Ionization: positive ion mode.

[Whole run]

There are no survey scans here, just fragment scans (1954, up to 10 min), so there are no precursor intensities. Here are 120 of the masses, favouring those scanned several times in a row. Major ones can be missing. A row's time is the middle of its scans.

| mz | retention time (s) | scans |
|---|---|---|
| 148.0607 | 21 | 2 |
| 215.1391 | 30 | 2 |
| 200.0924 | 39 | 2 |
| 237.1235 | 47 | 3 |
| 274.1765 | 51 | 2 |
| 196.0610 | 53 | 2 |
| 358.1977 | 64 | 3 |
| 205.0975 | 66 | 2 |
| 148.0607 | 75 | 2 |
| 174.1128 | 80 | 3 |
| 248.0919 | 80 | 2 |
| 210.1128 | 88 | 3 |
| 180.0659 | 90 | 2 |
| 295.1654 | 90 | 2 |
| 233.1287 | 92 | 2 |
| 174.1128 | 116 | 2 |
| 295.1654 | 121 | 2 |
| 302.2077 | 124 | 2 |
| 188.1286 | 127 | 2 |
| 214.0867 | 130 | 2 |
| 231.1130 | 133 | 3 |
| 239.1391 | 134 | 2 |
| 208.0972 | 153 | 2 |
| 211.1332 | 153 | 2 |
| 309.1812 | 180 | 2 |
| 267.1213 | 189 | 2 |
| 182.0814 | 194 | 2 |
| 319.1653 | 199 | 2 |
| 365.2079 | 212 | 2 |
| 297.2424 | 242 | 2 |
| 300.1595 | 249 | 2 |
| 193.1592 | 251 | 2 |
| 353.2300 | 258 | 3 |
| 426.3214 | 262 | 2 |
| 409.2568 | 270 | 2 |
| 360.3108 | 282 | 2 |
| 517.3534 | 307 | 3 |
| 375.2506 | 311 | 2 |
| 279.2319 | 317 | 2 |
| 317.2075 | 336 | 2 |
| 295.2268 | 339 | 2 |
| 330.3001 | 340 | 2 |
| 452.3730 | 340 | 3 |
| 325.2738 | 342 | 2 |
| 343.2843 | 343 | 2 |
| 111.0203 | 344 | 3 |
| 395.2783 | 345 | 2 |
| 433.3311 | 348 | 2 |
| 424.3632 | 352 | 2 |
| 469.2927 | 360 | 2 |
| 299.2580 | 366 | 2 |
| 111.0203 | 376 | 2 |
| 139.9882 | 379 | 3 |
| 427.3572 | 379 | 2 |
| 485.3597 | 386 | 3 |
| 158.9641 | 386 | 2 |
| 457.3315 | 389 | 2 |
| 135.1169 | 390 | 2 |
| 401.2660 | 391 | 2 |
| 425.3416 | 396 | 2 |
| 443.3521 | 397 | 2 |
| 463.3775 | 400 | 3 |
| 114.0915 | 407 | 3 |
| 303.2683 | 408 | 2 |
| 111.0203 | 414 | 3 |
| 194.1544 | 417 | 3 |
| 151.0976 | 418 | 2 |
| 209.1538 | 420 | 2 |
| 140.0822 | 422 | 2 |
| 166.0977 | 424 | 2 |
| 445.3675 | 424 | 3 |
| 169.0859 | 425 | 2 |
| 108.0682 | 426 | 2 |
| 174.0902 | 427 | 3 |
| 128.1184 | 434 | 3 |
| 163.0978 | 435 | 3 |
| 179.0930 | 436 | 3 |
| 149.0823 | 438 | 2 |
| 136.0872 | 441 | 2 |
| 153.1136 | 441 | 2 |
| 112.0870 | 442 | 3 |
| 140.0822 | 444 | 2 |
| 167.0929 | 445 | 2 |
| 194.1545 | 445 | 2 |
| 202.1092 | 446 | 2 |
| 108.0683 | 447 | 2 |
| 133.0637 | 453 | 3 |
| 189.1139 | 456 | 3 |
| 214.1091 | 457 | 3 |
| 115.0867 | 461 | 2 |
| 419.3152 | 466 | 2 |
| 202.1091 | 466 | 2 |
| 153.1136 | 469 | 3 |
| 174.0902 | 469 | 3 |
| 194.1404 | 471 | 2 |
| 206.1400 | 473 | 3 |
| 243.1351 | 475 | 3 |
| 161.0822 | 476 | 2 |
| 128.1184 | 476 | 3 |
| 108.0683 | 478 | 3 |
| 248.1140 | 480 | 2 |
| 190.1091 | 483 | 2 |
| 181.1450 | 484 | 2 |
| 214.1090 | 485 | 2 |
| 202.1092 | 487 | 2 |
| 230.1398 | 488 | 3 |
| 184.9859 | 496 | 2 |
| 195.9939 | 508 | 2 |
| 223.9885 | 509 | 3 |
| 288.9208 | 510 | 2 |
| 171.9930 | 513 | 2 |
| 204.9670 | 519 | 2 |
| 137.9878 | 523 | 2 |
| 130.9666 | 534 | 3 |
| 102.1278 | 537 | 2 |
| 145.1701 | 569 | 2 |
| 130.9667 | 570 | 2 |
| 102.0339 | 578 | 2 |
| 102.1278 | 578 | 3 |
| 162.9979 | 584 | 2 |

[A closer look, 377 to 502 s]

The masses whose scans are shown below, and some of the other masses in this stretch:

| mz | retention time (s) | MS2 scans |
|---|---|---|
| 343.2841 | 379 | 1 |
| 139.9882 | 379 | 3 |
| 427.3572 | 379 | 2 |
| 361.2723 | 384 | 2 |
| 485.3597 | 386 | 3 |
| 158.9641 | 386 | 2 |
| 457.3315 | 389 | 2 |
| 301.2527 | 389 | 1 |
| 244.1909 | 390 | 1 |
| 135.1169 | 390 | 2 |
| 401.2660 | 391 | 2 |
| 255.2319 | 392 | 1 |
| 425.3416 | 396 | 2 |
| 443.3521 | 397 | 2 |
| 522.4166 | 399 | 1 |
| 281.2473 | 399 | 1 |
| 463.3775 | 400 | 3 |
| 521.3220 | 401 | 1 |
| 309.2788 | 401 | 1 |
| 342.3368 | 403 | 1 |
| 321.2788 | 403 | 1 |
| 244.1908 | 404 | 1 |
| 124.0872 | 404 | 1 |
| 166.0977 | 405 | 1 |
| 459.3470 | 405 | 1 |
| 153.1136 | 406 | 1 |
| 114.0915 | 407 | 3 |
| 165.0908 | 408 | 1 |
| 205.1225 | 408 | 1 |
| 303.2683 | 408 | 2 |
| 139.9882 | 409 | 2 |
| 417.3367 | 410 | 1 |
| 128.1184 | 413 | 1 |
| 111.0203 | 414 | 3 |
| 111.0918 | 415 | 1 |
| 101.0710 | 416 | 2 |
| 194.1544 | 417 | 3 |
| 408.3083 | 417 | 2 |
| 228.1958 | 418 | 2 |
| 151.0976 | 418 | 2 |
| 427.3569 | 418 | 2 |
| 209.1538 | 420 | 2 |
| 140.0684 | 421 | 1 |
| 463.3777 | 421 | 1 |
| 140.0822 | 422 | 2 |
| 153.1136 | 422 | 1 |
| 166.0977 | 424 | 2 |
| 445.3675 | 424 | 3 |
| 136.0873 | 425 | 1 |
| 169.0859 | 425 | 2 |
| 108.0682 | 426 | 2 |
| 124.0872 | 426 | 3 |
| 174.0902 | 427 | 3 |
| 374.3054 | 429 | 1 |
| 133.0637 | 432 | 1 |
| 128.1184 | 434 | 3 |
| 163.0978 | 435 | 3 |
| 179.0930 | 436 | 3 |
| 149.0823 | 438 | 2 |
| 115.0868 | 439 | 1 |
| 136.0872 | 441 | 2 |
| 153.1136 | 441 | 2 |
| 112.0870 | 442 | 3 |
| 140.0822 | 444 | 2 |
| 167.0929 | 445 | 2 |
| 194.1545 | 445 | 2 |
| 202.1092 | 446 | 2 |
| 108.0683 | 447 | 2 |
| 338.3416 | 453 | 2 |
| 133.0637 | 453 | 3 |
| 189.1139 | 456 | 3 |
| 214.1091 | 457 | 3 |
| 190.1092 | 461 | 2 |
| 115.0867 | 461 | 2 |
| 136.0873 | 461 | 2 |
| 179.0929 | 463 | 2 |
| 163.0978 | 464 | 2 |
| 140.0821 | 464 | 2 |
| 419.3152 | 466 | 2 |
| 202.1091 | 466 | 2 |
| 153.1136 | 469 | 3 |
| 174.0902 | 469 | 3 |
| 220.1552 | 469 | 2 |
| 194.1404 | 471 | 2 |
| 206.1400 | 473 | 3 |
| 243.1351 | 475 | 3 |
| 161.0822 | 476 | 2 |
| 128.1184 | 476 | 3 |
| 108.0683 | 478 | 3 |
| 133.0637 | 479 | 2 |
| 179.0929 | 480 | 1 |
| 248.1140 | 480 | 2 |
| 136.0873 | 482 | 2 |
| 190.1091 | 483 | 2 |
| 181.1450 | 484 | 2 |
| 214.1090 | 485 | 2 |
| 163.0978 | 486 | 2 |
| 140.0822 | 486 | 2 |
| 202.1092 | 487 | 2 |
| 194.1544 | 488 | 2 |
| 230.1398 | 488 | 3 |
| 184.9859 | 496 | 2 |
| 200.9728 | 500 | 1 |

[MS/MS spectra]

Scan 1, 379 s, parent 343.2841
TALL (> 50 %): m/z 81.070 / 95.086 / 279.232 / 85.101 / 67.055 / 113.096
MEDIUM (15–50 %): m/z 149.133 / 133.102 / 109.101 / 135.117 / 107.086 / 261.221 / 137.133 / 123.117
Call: Tentatively the lipid FA 18:1;O2 ethyl ester (C20H38O4, [M+H]+).
Peaks: 67.055 C5H7+ | 81.070 C6H9+ | 85.101 C6H13+ | 95.086 C7H11+ | 107.086 C8H11+ | 109.101 C8H13+ | 113.096 C7H13O+ | 123.117 C9H15+ | 133.102 C10H13+ | 135.117 C10H15+ | 137.133 C10H17+ | 149.133 C11H17+ | 261.221 C18H29O+ | 279.232 C18H31O2+

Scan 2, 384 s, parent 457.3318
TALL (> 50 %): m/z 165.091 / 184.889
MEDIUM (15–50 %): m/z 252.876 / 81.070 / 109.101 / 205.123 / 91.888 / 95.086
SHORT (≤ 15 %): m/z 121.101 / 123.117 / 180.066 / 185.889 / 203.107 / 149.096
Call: Ion C29H45O4+, likely [M+H]+ of C29H44O4; structure open. Likely class: Prenol lipids.
Peaks: 81.070 C6H9+ | 95.086 C7H11+ | 109.101 C8H13+ | 121.101 C9H13+ | 123.117 C9H15+ | 149.096 C10H13O+ | 165.091 C10H13O2+ | 203.107 C13H15O2+ | 205.123 C13H17O2+
Possible structures for C29H44O4 [M+H]+ (probability): CC(=CCCC(C)=CCCC1(C)CCc2c(C)c(O)c(C)c(C)c2O1)CCC=C(CO)CO, p=0.14 | CC(=CCCC1(C)CCc2c(C)c(O)c(C)c(C)c2O1)CCC=C(C)CCCC(C)C(=O)O (in silico), p=0.13 | other, p=0.73

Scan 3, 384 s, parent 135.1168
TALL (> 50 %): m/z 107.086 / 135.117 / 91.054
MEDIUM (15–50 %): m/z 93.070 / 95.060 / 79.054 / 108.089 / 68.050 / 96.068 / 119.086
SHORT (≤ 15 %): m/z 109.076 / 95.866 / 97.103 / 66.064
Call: The ion is C10H15+. Possibly formed in the source.
Peaks: 79.054 C6H7+ loss of C4H8 | 91.054 C7H7+ loss of C3H8 | 93.070 C7H9+ loss of C3H6 | 107.086 C8H11+ loss of C2H4 | 119.086 C9H11+ loss of CH4 | 135.117 precursor

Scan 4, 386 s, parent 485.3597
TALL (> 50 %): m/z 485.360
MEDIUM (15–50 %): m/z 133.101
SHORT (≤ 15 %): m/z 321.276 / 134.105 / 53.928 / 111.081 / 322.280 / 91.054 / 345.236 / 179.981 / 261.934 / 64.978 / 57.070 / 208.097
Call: Ion C29H50NaO4+, likely [M+Na]+ of C29H50O4; structure open. Likely class: Prenol lipids. Another ion of the same compound would help confirm this.
Peaks: 57.070 C4H9+ | 91.054 C7H7+ | 111.081 C7H11O+ | 133.101 C10H13+ | 321.276 C19H38NaO2+ | 485.360 precursor

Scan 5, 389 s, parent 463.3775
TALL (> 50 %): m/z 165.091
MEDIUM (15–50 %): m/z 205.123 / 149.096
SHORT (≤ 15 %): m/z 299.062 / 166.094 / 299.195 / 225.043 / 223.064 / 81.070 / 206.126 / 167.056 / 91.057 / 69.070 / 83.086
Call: Ion C29H51O4+, likely [M+H]+ of C29H50O4; structure open. Likely class: Prenol lipids.
Peaks: 81.070 C6H9+ | 149.096 C10H13O+ | 165.091 C10H13O2+ | 205.123 C13H17O2+

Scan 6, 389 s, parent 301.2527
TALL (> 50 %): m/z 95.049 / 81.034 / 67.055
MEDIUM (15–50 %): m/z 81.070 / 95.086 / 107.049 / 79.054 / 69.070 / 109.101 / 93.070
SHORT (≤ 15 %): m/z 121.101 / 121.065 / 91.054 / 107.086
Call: The ion is C21H33O+.
Peaks: 67.055 C5H7+ | 69.070 C5H9+ | 79.054 C6H7+ | 81.034 C5H5O+ | 81.070 C6H9+ | 91.054 C7H7+ | 93.070 C7H9+ | 95.049 C6H7O+ | 95.086 C7H11+ | 107.049 C7H7O+ | 107.086 C8H11+ | 109.101 C8H13+ | 121.065 C8H9O+ | 121.101 C9H13+

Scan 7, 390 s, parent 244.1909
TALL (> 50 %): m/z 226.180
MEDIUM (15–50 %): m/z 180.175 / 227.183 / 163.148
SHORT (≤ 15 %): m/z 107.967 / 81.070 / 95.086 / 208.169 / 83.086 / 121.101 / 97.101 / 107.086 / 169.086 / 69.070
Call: Ion C13H26NO3+, likely [M+H]+ of C13H25NO3; structure open. Likely class: Fatty Acyls.
Peaks: 69.070 C5H9+ | 81.070 C6H9+ | 83.086 C6H11+ | 95.086 C7H11+ | 97.101 C7H13+ | 107.086 C8H11+ | 121.101 C9H13+ | 163.148 C12H19+ | 180.175 C12H22N+ loss of CH2O2 + H2O | 208.169 C13H22NO+ loss of 2 H2O | 226.180 C13H24NO2+ loss of H2O
Possible structures for C13H25NO3 [M+H]+ (probability): 13-amino-13-oxotridecanoic acid, NC(=O)CCCCCCCCCCCC(=O)O (in silico), p=0.21 | other, p=0.79

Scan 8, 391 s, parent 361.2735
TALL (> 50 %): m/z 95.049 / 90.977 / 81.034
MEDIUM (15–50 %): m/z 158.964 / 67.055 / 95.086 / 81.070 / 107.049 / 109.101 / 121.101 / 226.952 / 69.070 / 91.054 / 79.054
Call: The ion is C23H37O3+.
Peaks: 67.055 C5H7+ | 69.070 C5H9+ | 79.054 C6H7+ | 81.034 C5H5O+ | 81.070 C6H9+ | 91.054 C7H7+ | 95.049 C6H7O+ | 95.086 C7H11+ | 107.049 C7H7O+ | 109.101 C8H13+ | 121.101 C9H13+

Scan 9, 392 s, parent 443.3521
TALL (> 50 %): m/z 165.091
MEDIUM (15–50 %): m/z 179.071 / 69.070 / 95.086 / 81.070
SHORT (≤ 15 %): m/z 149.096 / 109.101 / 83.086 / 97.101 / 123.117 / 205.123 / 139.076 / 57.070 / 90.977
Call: The ion is C29H47O3+. Likely class: Prenol lipids.
Peaks: 57.070 C4H9+ | 69.070 C5H9+ | 81.070 C6H9+ | 83.086 C6H11+ | 95.086 C7H11+ | 97.101 C7H13+ | 109.101 C8H13+ | 123.117 C9H15+ | 139.076 C8H11O2+ | 149.096 C10H13O+ | 165.091 C10H13O2+ | 179.071 C10H11O3+ | 205.123 C13H17O2+

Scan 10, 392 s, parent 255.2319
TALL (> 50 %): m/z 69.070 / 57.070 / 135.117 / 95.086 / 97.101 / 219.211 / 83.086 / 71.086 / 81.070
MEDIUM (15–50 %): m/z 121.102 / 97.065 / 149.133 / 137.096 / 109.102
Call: The ion is C16H31O2+.
Peaks: 57.070 C4H9+ | 69.070 C5H9+ | 71.086 C5H11+ | 81.070 C6H9+ | 83.086 C6H11+ | 95.086 C7H11+ | 97.065 C6H9O+ | 97.101 C7H13+ | 109.102 C8H13+ | 121.102 C9H13+ | 135.117 C10H15+ | 137.096 C9H13O+ | 219.211 C16H27+ loss of 2 H2O

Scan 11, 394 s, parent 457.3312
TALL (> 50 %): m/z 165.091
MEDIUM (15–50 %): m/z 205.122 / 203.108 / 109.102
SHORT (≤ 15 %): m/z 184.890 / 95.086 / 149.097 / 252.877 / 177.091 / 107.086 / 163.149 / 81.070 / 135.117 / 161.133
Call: The ion is C29H45O4+. Likely class: Prenol lipids.
Peaks: 81.070 C6H9+ | 95.086 C7H11+ | 107.086 C8H11+ | 109.102 C8H13+ | 135.117 C10H15+ | 149.097 C10H13O+ | 161.133 C12H17+ | 163.149 C12H19+ | 165.091 C10H13O2+ | 177.091 C11H13O2+ | 203.108 C13H15O2+ | 205.122 C13H17O2+

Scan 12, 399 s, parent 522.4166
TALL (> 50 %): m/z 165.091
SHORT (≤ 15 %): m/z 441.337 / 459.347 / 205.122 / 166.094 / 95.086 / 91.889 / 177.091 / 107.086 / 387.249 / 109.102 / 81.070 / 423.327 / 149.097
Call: Ion C31H56NO5+, likely [M+NH4]+ of C31H52O5; structure open. Likely class: Prenol lipids.
Peaks: 81.070 C6H9+ | 95.086 C7H11+ | 107.086 C8H11+ | 109.102 C8H13+ | 149.097 C10H13O+ | 165.091 C10H13O2+ | 177.091 C11H13O2+ | 205.122 C13H17O2+ | 423.327 C29H43O2+ | 441.337 C29H45O3+ | 459.347 C29H47O4+

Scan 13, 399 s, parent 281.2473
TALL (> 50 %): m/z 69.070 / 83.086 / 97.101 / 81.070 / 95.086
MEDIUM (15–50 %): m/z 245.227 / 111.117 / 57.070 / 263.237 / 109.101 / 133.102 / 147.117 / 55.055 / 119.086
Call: The ion is C18H33O2+.
Peaks: 55.055 C4H7+ | 57.070 C4H9+ | 69.070 C5H9+ | 81.070 C6H9+ | 83.086 C6H11+ | 95.086 C7H11+ | 97.101 C7H13+ | 109.101 C8H13+ | 111.117 C8H15+ | 119.086 C9H11+ | 133.102 C10H13+ | 147.117 C11H15+ | 245.227 C18H29+ loss of 2 H2O | 263.237 C18H31O+ loss of H2O

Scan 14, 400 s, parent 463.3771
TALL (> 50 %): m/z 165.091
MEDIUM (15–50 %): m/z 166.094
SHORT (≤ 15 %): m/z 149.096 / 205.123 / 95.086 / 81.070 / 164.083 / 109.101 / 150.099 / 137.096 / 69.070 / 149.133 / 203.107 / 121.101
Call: The ion is C29H51O4+. Likely class: Prenol lipids.
Peaks: 81.070 C6H9+ | 95.086 C7H11+ | 149.096 C10H13O+ | 165.091 C10H13O2+ | 205.123 C13H17O2+

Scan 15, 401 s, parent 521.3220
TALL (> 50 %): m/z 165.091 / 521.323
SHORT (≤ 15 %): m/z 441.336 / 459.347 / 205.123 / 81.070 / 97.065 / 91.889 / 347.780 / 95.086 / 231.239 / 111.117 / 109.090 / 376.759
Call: Formula candidates: C28H45N2O7+, score 0.29. Small ions: 97.065 C6H9O+, 95.086 C7H11+, 81.070 C6H9+.

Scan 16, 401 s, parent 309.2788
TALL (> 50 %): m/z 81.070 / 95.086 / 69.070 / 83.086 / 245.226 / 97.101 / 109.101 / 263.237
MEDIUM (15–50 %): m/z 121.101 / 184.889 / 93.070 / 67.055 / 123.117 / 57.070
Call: The ion is C20H37O2+.
Peaks: 57.070 C4H9+ | 67.055 C5H7+ | 69.070 C5H9+ | 81.070 C6H9+ | 83.086 C6H11+ | 93.070 C7H9+ | 95.086 C7H11+ | 97.101 C7H13+ | 109.101 C8H13+ | 121.101 C9H13+ | 123.117 C9H15+ | 245.226 C18H29+ | 263.237 C18H31O+ loss of C2H6O

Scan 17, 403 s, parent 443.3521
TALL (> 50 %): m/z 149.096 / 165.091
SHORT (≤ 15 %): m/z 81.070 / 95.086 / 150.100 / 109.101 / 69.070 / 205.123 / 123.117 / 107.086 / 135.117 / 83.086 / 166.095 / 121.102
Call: The ion is C29H47O3+. Likely class: Prenol lipids.
Peaks: 69.070 C5H9+ | 81.070 C6H9+ | 83.086 C6H11+ | 95.086 C7H11+ | 107.086 C8H11+ | 109.101 C8H13+ | 121.102 C9H13+ | 123.117 C9H15+ | 135.117 C10H15+ | 149.096 C10H13O+ | 165.091 C10H13O2+ | 205.123 C13H17O2+

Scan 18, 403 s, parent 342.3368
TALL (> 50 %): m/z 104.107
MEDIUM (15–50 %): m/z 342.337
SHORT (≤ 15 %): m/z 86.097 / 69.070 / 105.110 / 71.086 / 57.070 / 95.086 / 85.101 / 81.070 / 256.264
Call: Ion C21H44NO2+, likely [M+H]+ of C21H43NO2; structure open.
Peaks: 69.070 C5H9+ | 86.097 C5H12N+ | 104.107 C5H14NO+ | 342.337 precursor

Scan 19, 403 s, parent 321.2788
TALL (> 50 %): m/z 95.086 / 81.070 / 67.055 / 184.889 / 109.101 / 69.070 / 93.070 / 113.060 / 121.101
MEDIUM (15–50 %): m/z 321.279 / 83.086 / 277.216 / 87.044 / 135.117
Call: The ion is C21H37O2+.
Peaks: 67.055 C5H7+ | 69.070 C5H9+ | 81.070 C6H9+ | 83.086 C6H11+ | 87.044 C4H7O2+ | 93.070 C7H9+ | 95.086 C7H11+ | 109.101 C8H13+ | 113.060 C6H9O2+ | 121.101 C9H13+ | 135.117 C10H15+ | 277.216 C18H29O2+ loss of C3H8 | 321.279 precursor

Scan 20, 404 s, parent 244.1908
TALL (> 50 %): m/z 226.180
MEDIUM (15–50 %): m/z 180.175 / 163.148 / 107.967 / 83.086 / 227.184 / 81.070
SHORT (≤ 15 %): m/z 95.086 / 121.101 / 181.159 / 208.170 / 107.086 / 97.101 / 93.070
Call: Ion C13H26NO3+, likely [M+H]+ of C13H25NO3; structure open. Likely class: Fatty Acyls.
Peaks: 81.070 C6H9+ | 83.086 C6H11+ | 93.070 C7H9+ | 95.086 C7H11+ | 97.101 C7H13+ | 107.086 C8H11+ | 121.101 C9H13+ | 163.148 C12H19+ | 180.175 C12H22N+ loss of CH2O2 + H2O | 181.159 C12H21O+ loss of CH5NO2 | 208.170 C13H22NO+ loss of 2 H2O | 226.180 C13H24NO2+ loss of H2O
Possible structures for C13H25NO3 [M+H]+ (probability): 13-amino-13-oxotridecanoic acid, NC(=O)CCCCCCCCCCCC(=O)O (in silico), p=0.21 | other, p=0.79

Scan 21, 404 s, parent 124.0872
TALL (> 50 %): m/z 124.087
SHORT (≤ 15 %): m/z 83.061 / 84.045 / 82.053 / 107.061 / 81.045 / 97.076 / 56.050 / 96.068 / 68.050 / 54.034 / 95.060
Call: The ion is C6H10N3+.
Peaks: 54.034 C3H4N+ loss of C3H6N2 | 56.050 C3H6N+ loss of C3H4N2 | 68.050 C4H6N+ loss of C2H4N2 | 81.045 C4H5N2+ loss of C2H5N | 83.061 C4H7N2+ loss of C2H3N | 95.060 C5H7N2+ loss of CH3N | 97.076 C5H9N2+ loss of HCN | 107.061 C6H7N2+ loss of NH3 | 124.087 precursor

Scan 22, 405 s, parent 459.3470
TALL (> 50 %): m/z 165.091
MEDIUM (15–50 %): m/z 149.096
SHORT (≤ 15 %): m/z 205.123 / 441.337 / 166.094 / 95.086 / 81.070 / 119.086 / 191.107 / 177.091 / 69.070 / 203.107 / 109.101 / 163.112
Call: The ion is C29H47O4+. Likely class: Prenol lipids.
Peaks: 69.070 C5H9+ | 81.070 C6H9+ | 95.086 C7H11+ | 109.101 C8H13+ | 119.086 C9H11+ | 149.096 C10H13O+ | 163.112 C11H15O+ | 165.091 C10H13O2+ | 177.091 C11H13O2+ | 191.107 C12H15O2+ | 203.107 C13H15O2+ | 205.123 C13H17O2+ | 441.337 C29H45O3+ loss of H2O

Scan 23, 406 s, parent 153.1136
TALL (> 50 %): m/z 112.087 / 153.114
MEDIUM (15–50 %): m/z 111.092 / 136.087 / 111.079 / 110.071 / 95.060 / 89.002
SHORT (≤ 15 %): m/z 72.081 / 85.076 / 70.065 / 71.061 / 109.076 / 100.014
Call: The ion is C7H13N4+.
Peaks: 70.065 C4H8N+ loss of C3H5N3 | 71.061 C3H7N2+ loss of C4H6N2 | 72.081 C4H10N+ loss of C3H3N3 | 85.076 C4H9N2+ loss of C3H4N2 | 95.060 C5H7N2+ loss of C2H6N2 | 109.076 C6H9N2+ loss of CH4N2 | 110.071 C5H8N3+ loss of C2H5N | 111.092 C6H11N2+ loss of CH2N2 | 112.087 C5H10N3+ loss of C2H3N | 136.087 C7H10N3+ loss of NH3 | 153.114 precursor

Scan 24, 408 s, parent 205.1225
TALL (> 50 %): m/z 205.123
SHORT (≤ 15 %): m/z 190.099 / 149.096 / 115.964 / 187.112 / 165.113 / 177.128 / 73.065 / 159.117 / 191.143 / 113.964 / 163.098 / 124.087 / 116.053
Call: The ion is C13H17O2+.
Peaks: 73.065 C4H9O+ | 149.096 C10H13O+ loss of C3H4O | 159.117 C12H15+ loss of CH2O2 | 177.128 C12H17O+ loss of CO | 187.112 C13H15O+ loss of H2O | 190.099 C12H14O2+• | 205.123 precursor

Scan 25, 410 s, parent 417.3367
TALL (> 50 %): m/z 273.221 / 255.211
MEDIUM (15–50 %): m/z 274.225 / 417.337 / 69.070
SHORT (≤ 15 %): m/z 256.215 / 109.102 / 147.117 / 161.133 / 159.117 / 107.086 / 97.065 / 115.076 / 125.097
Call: Formula C27H44O3, ion [M+H]+. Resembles Tigogenin (CC1CCC2(OC1)OC1CC3C4CCC5CC(O)CCC5(C)C4CCC3(C)C1C2C) but not peak for peak; possibly an isomer. Class: Lipids and lipid-like molecules > Prenol lipids.
Peaks: 69.070 C5H9+ | 97.065 C6H9O+ | 109.102 C8H13+ | 115.076 C6H11O2+ | 125.097 C8H13O+ | 147.117 C11H15+ | 159.117 C12H15+ | 161.133 C12H17+ | 255.211 C19H27+ | 273.221 C19H29O+ | 417.337 precursor

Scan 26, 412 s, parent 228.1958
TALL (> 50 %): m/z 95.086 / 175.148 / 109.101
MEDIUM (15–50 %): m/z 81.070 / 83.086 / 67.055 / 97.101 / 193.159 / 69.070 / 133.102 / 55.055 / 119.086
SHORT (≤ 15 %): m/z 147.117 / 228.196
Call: The ion is C13H26NO2+. Likely class: Fatty Acyls.
Peaks: 55.055 C4H7+ | 67.055 C5H7+ | 69.070 C5H9+ | 81.070 C6H9+ | 83.086 C6H11+ | 95.086 C7H11+ | 97.101 C7H13+ | 109.101 C8H13+ | 119.086 C9H11+ | 133.102 C10H13+ | 147.117 C11H15+ | 175.148 C13H19+ loss of 2 H2O + NH3 | 193.159 C13H21O+ loss of H2O + NH3 | 228.196 precursor

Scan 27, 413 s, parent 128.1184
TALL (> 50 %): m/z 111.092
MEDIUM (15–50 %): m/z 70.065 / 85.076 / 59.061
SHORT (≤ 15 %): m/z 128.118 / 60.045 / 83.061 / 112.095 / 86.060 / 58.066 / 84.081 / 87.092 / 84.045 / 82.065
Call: The ion is C6H14N3+.
Peaks: 58.066 C3H8N+ loss of C3H6N2 | 59.061 C2H7N2+ loss of C4H7N | 70.065 C4H8N+ loss of C2H6N2 | 83.061 C4H7N2+ loss of C2H7N | 84.081 C5H10N+ loss of CH4N2 | 85.076 C4H9N2+ loss of C2H5N | 87.092 C4H11N2+ loss of C2H3N | 111.092 C6H11N2+ loss of NH3 | 128.118 precursor
Possible structures for C6H13N3 [M+H]+ (probability): 2-(2-methyl-4,5-dihydroimidazol-1-yl)ethanamine, CC1=NCCN1CCN, p=0.10 | other, p=0.90

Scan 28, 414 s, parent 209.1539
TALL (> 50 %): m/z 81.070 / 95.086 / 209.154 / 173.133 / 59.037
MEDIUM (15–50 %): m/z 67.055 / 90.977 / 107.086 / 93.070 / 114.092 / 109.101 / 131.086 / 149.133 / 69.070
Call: The ion is C13H21O2+.
Peaks: 67.055 C5H7+ | 69.070 C5H9+ | 81.070 C6H9+ | 93.070 C7H9+ | 95.086 C7H11+ | 107.086 C8H11+ | 109.101 C8H13+ | 131.086 C10H11+ | 149.133 C11H17+ loss of C2H4O2 | 173.133 C13H17+ loss of 2 H2O | 209.154 precursor

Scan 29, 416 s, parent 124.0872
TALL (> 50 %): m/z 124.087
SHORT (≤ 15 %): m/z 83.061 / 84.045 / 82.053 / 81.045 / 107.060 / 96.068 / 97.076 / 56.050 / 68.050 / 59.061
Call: The ion is C6H10N3+.
Peaks: 56.050 C3H6N+ loss of C3H4N2 | 59.061 C2H7N2+ loss of C4H3N | 68.050 C4H6N+ loss of C2H4N2 | 81.045 C4H5N2+ loss of C2H5N | 83.061 C4H7N2+ loss of C2H3N | 97.076 C5H9N2+ loss of HCN | 107.060 C6H7N2+ loss of NH3 | 124.087 precursor

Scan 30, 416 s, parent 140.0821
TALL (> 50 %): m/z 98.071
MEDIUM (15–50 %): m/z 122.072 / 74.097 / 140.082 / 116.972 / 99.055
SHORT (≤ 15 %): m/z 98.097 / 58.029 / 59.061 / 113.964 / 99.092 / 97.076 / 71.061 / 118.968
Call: Ion C6H10N3O+, likely [M+H]+ of C6H9N3O; structure open.
Peaks: 58.029 C2H4NO+ loss of C4H6N2 | 59.061 C2H7N2+ loss of C4H3NO | 71.061 C3H7N2+ loss of C3H3NO | 97.076 C5H9N2+ loss of HNCO | 98.071 C4H8N3+ loss of C2H2O | 99.055 C4H7N2O+ loss of C2H3N | 122.072 C6H8N3+ loss of H2O | 140.082 precursor

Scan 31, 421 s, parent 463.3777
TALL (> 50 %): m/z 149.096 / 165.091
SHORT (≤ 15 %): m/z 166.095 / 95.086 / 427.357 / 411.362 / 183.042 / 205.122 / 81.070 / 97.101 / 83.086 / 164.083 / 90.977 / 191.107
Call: Ion C29H51O4+, likely [M+H]+ of C29H50O4; structure open. Likely class: Prenol lipids.
Peaks: 81.070 C6H9+ | 83.086 C6H11+ | 95.086 C7H11+ | 97.101 C7H13+ | 149.096 C10H13O+ | 165.091 C10H13O2+ | 191.107 C12H15O2+ | 205.122 C13H17O2+ | 427.357 C29H47O2+ loss of 2 H2O

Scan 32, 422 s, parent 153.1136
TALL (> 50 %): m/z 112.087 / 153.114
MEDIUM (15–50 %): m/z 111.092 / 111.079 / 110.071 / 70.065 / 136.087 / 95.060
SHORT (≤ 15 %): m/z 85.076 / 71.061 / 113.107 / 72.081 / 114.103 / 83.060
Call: The ion is C7H13N4+.
Peaks: 70.065 C4H8N+ loss of C3H5N3 | 71.061 C3H7N2+ loss of C4H6N2 | 72.081 C4H10N+ loss of C3H3N3 | 83.060 C4H7N2+ loss of C3H6N2 | 85.076 C4H9N2+ loss of C3H4N2 | 95.060 C5H7N2+ loss of C2H6N2 | 110.071 C5H8N3+ loss of C2H5N | 111.092 C6H11N2+ loss of CH2N2 | 112.087 C5H10N3+ loss of C2H3N | 113.107 C6H13N2+ loss of CN2 | 114.103 C5H12N3+ loss of C2HN | 136.087 C7H10N3+ loss of NH3 | 153.114 precursor

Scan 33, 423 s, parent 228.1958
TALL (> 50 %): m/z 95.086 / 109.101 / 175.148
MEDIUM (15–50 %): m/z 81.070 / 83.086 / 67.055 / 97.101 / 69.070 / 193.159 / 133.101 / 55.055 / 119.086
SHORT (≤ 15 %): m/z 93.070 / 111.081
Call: The ion is C13H26NO2+. Likely class: Fatty Acyls.
Peaks: 55.055 C4H7+ | 67.055 C5H7+ | 69.070 C5H9+ | 81.070 C6H9+ | 83.086 C6H11+ | 93.070 C7H9+ | 95.086 C7H11+ | 97.101 C7H13+ | 109.101 C8H13+ | 111.081 C7H11O+ | 119.086 C9H11+ | 133.101 C10H13+ | 175.148 C13H19+ loss of 2 H2O + NH3 | 193.159 C13H21O+ loss of H2O + NH3

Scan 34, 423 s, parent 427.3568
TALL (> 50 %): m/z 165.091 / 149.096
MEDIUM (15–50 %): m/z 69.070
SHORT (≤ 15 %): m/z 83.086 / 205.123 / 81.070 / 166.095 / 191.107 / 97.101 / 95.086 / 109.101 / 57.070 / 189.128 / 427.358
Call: Comes out with scan 31, and the two masses fit one molecule, C29H50O4, as [M+H]+ there and [M+H-2H2O]+ here. So this ion is probably C29H47O2+.
Peaks: 57.070 C4H9+ | 69.070 C5H9+ | 81.070 C6H9+ | 83.086 C6H11+ | 95.086 C7H11+ | 97.101 C7H13+ | 109.101 C8H13+ | 149.096 C10H13O+ | 165.091 C10H13O2+ | 189.128 C13H17O+ | 191.107 C12H15O2+ | 205.123 C13H17O2+ | 427.358 precursor

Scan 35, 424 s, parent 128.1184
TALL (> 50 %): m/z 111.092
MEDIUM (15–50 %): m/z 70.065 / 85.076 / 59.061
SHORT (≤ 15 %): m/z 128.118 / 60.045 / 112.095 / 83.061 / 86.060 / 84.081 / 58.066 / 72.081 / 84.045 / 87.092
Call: The ion is C6H14N3+.
Peaks: 59.061 C2H7N2+ loss of C4H7N | 70.065 C4H8N+ loss of C2H6N2 | 83.061 C4H7N2+ loss of C2H7N | 84.081 C5H10N+ loss of CH4N2 | 85.076 C4H9N2+ loss of C2H5N | 111.092 C6H11N2+ loss of NH3 | 128.118 precursor
Possible structures for C6H13N3 [M+H]+ (probability): 2-(2-methyl-4,5-dihydroimidazol-1-yl)ethanamine, CC1=NCCN1CCN, p=0.10 | other, p=0.90

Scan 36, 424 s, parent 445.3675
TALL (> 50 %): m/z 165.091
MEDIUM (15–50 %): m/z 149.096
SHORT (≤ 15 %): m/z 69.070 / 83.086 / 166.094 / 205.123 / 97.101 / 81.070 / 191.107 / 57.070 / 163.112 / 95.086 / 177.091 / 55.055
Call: The ion is C29H49O3+. Likely class: Prenol lipids.
Peaks: 55.055 C4H7+ | 57.070 C4H9+ | 69.070 C5H9+ | 81.070 C6H9+ | 83.086 C6H11+ | 95.086 C7H11+ | 97.101 C7H13+ | 149.096 C10H13O+ | 163.112 C11H15O+ | 165.091 C10H13O2+ | 177.091 C11H13O2+ | 191.107 C12H15O2+ | 205.123 C13H17O2+

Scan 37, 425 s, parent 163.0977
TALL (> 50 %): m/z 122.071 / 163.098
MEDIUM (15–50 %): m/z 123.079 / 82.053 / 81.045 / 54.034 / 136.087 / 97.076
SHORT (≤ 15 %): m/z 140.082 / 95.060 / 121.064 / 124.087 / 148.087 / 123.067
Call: The ion is C8H11N4+.
Peaks: 54.034 C3H4N+ | 81.045 C4H5N2+ loss of C4H6N2 | 95.060 C5H7N2+ loss of C3H4N2 | 97.076 C5H9N2+ loss of C3H2N2 | 121.064 C6H7N3+• | 122.071 C6H8N3+ loss of C2H3N | 123.067 C5H7N4+ loss of C3H4 | 123.079 C6H9N3+• | 124.087 C6H10N3+ loss of C2HN | 136.087 C7H10N3+ loss of HCN | 163.098 precursor

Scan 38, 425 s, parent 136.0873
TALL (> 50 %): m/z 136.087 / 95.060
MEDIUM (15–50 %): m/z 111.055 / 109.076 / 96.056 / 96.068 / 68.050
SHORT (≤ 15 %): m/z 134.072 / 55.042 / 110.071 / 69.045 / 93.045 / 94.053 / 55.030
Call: The ion is C7H10N3+.
Peaks: 55.030 C2H3N2+ loss of C5H7N | 68.050 C4H6N+ loss of C3H4N2 | 69.045 C3H5N2+ loss of C4H5N | 93.045 C5H5N2+ loss of C2H5N | 94.053 C5H6N2+• | 95.060 C5H7N2+ loss of C2H3N | 96.056 C4H6N3+ loss of C3H4 | 109.076 C6H9N2+ loss of HCN | 110.071 C5H8N3+ loss of C2H2 | 136.087 precursor

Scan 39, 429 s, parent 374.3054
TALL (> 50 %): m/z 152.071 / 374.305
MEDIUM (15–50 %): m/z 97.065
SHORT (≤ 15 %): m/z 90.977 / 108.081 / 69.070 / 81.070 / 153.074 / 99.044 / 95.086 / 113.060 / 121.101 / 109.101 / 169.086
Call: The ion is C24H40NO2+.
Peaks: 69.070 C5H9+ | 81.070 C6H9+ | 95.086 C7H11+ | 97.065 C6H9O+ | 99.044 C5H7O2+ | 108.081 C7H10N+ | 109.101 C8H13+ | 113.060 C6H9O2+ | 121.101 C9H13+ | 152.071 C8H10NO2+ | 374.305 precursor

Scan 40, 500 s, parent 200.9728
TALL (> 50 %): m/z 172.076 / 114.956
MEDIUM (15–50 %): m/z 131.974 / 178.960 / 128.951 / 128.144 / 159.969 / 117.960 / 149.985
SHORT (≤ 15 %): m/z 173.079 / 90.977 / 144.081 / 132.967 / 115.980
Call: Likely inorganic or metal-containing ion.

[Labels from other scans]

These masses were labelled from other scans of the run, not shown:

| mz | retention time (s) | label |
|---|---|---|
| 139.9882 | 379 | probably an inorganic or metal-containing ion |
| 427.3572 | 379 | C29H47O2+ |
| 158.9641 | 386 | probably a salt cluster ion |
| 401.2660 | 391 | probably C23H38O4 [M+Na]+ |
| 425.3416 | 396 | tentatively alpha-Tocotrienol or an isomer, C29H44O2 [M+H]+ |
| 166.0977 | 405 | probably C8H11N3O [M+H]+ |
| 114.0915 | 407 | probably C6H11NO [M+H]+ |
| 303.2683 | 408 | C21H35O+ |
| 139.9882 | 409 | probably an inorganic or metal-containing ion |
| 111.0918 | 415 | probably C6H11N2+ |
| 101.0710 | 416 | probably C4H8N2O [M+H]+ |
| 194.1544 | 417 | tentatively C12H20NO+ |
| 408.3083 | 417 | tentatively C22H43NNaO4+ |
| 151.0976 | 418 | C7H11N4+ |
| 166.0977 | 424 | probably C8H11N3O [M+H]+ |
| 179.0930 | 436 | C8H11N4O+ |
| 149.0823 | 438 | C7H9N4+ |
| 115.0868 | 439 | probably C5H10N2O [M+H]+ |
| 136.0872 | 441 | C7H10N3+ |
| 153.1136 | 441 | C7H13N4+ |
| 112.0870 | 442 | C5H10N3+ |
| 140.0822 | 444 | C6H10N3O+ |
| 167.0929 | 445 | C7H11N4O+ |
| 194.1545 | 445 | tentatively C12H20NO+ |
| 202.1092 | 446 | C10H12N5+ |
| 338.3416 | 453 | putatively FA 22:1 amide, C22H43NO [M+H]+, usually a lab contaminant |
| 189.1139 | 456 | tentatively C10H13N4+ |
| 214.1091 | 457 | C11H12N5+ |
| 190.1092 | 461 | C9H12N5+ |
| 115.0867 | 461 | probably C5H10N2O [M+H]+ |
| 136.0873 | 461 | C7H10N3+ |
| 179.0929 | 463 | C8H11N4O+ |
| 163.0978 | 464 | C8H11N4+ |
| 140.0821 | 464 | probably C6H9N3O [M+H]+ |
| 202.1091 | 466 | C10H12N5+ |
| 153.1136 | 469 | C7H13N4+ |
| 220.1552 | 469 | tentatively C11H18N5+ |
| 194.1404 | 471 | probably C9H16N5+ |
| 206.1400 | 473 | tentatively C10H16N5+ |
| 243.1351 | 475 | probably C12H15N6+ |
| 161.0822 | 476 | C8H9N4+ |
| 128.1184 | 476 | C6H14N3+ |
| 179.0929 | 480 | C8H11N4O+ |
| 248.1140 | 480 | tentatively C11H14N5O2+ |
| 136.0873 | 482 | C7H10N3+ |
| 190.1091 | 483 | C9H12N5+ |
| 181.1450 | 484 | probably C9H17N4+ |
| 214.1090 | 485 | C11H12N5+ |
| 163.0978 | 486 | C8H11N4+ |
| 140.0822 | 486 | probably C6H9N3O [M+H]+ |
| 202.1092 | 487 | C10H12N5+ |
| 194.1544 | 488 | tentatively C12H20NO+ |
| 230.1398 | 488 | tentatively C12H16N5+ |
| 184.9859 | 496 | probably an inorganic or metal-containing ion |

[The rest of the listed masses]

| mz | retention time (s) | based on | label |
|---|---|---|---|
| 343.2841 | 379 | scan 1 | tentatively FA 18:1;O2 ethyl ester, C20H38O4 [M+H]+ |
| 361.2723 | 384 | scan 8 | C23H37O3+ |
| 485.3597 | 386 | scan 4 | probably C29H50O4 [M+Na]+ |
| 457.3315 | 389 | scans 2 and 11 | probably C29H44O4 [M+H]+ |
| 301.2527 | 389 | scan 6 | C21H33O+ |
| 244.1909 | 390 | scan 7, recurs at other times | probably C13H25NO3 [M+H]+ (perhaps background, or a peak's tail) |
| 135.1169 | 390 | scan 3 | C10H15+ |
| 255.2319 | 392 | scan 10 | C16H31O2+ |
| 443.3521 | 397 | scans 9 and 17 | C29H47O3+ |
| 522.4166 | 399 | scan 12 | probably C31H52O5 [M+NH4]+ |
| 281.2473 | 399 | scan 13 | C18H33O2+ |
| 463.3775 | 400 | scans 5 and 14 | probably C29H50O4 [M+H]+ |
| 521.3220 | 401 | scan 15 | unassigned |
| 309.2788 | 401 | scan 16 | C20H37O2+ |
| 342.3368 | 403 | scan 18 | probably C21H43NO2 [M+H]+ |
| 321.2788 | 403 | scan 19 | C21H37O2+ |
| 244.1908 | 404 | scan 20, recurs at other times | probably C13H25NO3 [M+H]+ (perhaps background, or a peak's tail) |
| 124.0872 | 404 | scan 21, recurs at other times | C6H10N3+ (perhaps background, or a peak's tail) |
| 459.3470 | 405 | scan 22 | C29H47O4+ |
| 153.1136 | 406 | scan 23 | C7H13N4+ |
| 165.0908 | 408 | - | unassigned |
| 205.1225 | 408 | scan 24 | C13H17O2+ |
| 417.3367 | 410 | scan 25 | tentatively Tigogenin or an isomer, C27H44O3 [M+H]+ |
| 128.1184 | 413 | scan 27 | C6H14N3+ |
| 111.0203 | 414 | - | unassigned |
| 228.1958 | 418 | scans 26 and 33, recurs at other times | C13H26NO2+ (perhaps background, or a peak's tail) |
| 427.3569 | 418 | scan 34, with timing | probably [M+H-2H2O]+ of the molecule that gives 463.3777 (C29H50O4) |
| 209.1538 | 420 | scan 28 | C13H21O2+ |
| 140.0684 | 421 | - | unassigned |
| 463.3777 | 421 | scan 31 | probably C29H50O4 [M+H]+ |
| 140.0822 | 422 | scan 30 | probably C6H9N3O [M+H]+ |
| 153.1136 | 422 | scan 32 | C7H13N4+ |
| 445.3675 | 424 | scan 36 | C29H49O3+ |
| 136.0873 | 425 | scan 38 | C7H10N3+ |
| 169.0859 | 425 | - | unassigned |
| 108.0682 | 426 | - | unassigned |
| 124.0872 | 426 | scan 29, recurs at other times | C6H10N3+ (perhaps background, or a peak's tail) |
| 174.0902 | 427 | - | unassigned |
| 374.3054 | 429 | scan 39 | C24H40NO2+ |
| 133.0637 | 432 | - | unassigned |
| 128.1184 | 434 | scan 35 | C6H14N3+ |
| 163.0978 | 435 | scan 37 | C8H11N4+ |
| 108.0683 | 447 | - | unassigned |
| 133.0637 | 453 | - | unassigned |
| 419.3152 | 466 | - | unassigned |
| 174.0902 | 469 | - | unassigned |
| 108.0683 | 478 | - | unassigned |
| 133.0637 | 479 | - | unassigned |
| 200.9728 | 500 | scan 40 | probably an inorganic or metal-containing ion |

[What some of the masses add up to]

- At 421 s, 2 masses probably come from one molecule, C29H50O4: 463.3777 [M+H]+ and 427.3569 [M+H-2H2O]+.